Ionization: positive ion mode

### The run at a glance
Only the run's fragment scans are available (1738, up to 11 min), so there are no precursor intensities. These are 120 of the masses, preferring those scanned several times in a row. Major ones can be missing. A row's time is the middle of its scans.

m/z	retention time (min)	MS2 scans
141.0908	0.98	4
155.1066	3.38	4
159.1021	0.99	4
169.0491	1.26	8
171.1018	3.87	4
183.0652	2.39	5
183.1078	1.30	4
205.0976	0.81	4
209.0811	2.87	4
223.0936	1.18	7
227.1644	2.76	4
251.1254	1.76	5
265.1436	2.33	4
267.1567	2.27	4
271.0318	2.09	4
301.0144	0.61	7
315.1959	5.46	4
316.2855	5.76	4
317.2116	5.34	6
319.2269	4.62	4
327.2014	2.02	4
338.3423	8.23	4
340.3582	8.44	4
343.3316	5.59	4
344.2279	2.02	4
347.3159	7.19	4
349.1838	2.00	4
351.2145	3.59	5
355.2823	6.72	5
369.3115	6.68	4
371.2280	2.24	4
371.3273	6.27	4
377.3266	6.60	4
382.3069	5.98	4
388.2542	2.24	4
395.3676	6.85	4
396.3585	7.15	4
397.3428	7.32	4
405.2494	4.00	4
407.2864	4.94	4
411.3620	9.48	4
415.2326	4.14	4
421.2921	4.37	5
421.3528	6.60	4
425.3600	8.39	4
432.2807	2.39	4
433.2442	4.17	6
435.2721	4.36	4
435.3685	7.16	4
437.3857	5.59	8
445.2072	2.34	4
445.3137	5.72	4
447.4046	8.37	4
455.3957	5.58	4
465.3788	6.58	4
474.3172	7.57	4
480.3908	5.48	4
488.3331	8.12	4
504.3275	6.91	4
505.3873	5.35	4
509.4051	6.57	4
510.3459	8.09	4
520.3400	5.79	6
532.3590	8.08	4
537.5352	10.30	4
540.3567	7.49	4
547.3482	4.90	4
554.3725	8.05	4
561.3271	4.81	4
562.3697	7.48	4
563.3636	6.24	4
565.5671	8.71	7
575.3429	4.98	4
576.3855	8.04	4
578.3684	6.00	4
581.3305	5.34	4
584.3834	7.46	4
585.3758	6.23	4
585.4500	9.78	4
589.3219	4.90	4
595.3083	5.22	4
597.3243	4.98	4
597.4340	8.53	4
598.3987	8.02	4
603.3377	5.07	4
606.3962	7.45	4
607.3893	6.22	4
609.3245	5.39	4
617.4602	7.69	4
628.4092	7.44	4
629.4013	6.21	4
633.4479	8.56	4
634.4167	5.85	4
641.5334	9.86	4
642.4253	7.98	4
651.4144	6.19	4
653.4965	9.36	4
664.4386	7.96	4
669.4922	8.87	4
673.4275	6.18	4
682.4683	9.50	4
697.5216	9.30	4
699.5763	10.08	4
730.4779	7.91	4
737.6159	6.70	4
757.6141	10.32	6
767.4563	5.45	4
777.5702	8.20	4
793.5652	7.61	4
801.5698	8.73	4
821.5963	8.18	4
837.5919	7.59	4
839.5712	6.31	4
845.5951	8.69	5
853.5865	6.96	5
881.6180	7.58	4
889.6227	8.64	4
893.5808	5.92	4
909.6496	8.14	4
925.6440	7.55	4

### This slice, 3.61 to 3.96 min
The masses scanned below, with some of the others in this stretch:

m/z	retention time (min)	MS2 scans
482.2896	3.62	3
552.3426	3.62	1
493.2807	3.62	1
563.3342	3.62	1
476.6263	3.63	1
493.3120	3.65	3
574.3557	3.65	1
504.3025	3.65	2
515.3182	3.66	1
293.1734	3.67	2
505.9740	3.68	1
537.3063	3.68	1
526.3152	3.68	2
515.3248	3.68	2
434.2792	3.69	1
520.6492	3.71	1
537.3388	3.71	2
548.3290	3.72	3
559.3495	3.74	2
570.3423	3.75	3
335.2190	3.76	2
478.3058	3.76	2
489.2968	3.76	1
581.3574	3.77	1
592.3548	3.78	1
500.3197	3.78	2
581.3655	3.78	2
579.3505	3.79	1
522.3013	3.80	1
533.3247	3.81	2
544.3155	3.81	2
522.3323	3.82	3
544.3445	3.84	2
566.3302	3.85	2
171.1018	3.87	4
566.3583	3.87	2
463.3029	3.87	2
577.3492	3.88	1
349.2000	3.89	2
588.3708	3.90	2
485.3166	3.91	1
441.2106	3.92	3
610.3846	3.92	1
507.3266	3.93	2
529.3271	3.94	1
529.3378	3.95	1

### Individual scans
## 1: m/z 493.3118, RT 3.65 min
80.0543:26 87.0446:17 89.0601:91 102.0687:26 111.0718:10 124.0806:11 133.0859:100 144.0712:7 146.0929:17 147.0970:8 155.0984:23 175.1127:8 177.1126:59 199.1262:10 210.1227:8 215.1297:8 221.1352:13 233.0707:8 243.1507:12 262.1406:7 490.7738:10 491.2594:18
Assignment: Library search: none. No confident formula. By mass alone: 133.0859 C6H13O3+, 89.0601 C4H9O2+, 87.0446 C4H7O2+.

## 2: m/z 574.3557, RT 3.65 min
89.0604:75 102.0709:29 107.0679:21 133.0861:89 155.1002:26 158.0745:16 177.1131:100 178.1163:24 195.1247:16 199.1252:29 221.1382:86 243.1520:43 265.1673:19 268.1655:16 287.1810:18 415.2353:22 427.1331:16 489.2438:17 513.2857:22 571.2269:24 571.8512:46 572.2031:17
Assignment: Best ion formula, uncertain: C29H52NO10+. A better scan would help confirm this.

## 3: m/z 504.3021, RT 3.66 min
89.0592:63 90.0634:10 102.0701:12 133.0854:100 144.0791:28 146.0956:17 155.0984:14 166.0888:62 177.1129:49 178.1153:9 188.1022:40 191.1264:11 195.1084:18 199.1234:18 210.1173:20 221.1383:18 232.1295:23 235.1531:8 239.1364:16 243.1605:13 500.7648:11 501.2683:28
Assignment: Best ion formula, uncertain: C21H46NO12+. A better scan would help confirm this.

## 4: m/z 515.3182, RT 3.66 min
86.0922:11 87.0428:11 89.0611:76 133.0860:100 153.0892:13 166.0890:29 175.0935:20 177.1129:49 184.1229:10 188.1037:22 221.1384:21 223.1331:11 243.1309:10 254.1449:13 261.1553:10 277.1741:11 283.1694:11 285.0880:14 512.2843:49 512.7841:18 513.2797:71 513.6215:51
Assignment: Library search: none. No confident formula. By mass alone: 133.0860 C6H13O3+.

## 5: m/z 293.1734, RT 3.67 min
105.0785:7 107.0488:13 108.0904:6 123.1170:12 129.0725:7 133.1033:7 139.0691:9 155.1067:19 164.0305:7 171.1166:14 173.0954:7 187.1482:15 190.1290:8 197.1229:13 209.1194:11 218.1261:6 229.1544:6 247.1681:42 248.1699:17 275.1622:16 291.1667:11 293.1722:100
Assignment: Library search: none. No confident formula. Mass differences fit H2O to 275.1622, CH2O2 to 247.1681. By mass alone: 171.1166 C13H15+, 155.1067 C9H15O2+, 123.1170 C9H15+, 107.0488 C7H7O+.

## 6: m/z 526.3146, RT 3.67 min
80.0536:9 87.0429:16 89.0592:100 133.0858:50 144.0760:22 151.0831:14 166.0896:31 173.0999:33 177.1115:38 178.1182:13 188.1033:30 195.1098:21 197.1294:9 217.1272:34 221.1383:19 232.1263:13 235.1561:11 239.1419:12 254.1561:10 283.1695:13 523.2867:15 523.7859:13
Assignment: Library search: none. No confident formula. By mass alone: 144.0760 C5H10N3O2+, 133.0858 C6H13O3+, 89.0592 C4H9O2+.

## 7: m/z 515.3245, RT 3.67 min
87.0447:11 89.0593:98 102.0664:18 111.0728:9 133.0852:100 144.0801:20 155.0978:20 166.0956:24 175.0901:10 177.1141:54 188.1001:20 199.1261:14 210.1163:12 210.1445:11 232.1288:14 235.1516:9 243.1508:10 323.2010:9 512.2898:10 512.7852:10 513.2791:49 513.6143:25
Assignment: Best ion formula, uncertain: C23H48NO11+. What was isolated is the M+1 isotope of that ion. Estimated probability 0.60.

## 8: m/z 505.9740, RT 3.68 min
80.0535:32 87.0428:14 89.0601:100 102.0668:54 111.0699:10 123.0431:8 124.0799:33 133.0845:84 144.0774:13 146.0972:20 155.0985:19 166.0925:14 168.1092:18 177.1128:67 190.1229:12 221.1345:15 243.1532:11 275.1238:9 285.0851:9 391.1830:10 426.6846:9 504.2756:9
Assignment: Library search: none. No confident formula. By mass alone: 89.0601 C4H9O2+.

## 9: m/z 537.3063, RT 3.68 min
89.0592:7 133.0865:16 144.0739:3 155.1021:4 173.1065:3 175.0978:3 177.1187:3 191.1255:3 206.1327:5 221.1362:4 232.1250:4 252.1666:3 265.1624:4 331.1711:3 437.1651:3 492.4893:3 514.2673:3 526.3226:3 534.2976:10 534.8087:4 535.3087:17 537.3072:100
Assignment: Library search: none. No confident formula. By mass alone: 173.1065 C11H13N2+, 89.0592 C4H9O2+.

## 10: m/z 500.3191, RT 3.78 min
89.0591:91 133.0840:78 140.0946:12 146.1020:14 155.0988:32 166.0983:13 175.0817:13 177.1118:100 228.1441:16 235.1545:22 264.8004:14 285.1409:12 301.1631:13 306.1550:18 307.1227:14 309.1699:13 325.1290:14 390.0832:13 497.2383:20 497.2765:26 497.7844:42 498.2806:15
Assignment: Best ion formula, uncertain: C26H46NO8+. A better scan would help confirm this.

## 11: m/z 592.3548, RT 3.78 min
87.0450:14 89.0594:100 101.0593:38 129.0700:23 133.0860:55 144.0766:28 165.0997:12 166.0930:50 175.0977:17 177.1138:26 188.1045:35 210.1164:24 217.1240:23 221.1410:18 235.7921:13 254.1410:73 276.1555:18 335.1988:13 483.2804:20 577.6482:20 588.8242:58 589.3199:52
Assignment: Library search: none. No confident formula. By mass alone: 144.0766 C5H10N3O2+, 133.0860 C6H13O3+, 129.0700 C10H9+, 89.0594 C4H9O2+.

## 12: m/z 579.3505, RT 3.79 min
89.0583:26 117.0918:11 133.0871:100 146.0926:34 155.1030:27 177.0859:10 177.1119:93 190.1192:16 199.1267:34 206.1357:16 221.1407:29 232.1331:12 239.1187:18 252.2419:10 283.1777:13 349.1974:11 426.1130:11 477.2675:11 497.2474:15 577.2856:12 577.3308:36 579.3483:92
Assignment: Best ion formula, uncertain: C32H51O9+. A better scan would help confirm this.

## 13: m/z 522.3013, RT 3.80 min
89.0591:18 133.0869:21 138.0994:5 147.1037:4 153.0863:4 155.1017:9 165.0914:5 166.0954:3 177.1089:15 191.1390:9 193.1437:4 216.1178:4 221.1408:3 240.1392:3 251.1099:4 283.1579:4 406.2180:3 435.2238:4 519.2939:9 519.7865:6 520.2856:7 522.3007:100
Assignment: Best ion formula, uncertain: C26H45NNaO8+. Another ion of the same compound would help confirm this.

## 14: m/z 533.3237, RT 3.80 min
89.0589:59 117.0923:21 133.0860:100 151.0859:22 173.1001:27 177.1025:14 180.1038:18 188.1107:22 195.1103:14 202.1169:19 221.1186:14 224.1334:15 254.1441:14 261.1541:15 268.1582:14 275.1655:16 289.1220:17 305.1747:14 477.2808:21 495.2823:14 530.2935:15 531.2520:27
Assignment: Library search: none. No confident formula. By mass alone: 133.0860 C6H13O3+, 89.0589 C4H9O2+.

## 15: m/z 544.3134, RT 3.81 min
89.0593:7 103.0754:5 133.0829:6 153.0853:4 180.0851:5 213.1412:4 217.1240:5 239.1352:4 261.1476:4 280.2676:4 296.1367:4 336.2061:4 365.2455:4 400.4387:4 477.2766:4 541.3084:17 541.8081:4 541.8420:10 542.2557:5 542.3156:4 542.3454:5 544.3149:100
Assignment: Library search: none. No confident formula. By mass alone: 103.0754 C5H11O2+, 89.0593 C4H9O2+.

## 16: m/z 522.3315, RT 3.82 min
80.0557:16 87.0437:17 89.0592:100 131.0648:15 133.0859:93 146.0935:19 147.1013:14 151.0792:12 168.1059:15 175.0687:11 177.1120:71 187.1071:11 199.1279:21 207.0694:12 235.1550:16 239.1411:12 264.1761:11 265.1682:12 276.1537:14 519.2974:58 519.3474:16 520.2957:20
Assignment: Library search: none. No confident formula. By mass alone: 147.1013 C7H15O3+, 133.0859 C6H13O3+, 89.0592 C4H9O2+, 87.0437 C4H7O2+.

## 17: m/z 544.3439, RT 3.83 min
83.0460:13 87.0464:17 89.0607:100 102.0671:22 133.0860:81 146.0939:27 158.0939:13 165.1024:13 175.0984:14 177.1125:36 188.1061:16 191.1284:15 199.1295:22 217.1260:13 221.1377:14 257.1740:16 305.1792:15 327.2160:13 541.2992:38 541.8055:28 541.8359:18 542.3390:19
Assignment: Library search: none. No confident formula. By mass alone: 165.1024 C9H13N2O+, 133.0860 C6H13O3+.

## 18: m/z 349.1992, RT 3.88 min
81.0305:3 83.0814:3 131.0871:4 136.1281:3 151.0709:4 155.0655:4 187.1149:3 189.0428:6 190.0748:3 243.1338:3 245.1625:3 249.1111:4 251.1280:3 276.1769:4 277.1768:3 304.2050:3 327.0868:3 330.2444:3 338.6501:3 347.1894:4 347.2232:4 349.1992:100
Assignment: Best ion formula, uncertain: C20H29O5+. A better scan would help confirm this.

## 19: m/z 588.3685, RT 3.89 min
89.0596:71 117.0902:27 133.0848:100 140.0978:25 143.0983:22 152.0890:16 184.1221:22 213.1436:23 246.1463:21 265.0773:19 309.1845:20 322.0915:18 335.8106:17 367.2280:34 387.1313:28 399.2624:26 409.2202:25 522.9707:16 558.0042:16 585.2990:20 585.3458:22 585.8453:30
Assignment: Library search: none. No confident formula. By mass alone: 89.0596 C4H9O2+.

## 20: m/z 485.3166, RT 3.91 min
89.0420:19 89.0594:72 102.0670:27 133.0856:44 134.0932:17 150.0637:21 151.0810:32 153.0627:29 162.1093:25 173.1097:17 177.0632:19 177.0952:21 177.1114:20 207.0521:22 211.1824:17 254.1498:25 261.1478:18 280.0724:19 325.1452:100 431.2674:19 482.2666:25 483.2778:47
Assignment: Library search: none. No confident formula. By mass alone: 133.0856 C6H13O3+, 89.0594 C4H9O2+.

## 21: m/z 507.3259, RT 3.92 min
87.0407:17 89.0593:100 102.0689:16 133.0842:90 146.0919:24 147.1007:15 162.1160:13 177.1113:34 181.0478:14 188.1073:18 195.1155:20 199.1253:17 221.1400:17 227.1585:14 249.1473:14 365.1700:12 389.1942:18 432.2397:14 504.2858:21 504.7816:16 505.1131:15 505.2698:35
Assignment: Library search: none. No confident formula. By mass alone: 146.0919 C5H12N3O2+, 89.0593 C4H9O2+.

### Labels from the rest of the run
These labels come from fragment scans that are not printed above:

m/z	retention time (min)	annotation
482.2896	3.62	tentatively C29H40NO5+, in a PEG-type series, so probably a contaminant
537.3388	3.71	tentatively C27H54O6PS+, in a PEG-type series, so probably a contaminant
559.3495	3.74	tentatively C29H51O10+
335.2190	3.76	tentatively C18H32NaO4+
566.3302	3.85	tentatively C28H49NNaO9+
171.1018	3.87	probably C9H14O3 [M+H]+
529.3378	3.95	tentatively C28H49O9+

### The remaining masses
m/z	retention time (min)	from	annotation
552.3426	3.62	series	probably an ethoxylated polymer, one of a series 44.026 Da apart in neutral mass
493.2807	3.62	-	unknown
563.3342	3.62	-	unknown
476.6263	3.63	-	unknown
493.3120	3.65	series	probably an ethoxylated polymer, one of a series 44.026 Da apart in neutral mass
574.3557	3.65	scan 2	tentatively C29H52NO10+, in a PEG-type series, so probably a contaminant
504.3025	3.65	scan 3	tentatively C21H46NO12+, in a PEG-type series, so probably a contaminant
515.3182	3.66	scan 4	unknown
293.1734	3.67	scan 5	unknown
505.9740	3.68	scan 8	unknown
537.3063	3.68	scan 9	unknown
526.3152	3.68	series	probably an ethoxylated polymer, one of a series 44.026 Da apart in neutral mass
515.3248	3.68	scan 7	perhaps an isotope peak of C23H48NO11+, in a PEG-type series, so probably a contaminant
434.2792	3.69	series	probably an ethoxylated polymer, one of a series 44.026 Da apart in neutral mass
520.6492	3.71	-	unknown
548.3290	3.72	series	probably an ethoxylated polymer, one of a series 44.026 Da apart in neutral mass
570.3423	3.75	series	probably an ethoxylated polymer, one of a series 44.026 Da apart in neutral mass
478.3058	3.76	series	probably an ethoxylated polymer, one of a series 44.026 Da apart in neutral mass
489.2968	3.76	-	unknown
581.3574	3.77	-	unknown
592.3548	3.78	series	probably an ethoxylated polymer, one of a series 44.026 Da apart in neutral mass
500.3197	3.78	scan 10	tentatively C26H46NO8+, in a PEG-type series, so probably a contaminant
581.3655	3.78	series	probably an ethoxylated polymer, one of a series 44.026 Da apart in neutral mass
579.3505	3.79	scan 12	tentatively C32H51O9+
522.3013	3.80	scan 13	tentatively C26H45NNaO8+
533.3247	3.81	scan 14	unknown
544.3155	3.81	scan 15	unknown
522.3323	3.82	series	probably an ethoxylated polymer, one of a series 44.026 Da apart in neutral mass
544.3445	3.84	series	probably an ethoxylated polymer, one of a series 44.026 Da apart in neutral mass
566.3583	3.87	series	probably an ethoxylated polymer, one of a series 44.026 Da apart in neutral mass
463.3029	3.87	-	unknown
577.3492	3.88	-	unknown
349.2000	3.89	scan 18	tentatively C20H29O5+
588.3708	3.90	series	probably an ethoxylated polymer, one of a series 44.026 Da apart in neutral mass
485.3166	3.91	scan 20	unknown
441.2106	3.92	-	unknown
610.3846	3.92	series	probably an ethoxylated polymer, one of a series 44.026 Da apart in neutral mass
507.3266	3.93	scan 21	unknown
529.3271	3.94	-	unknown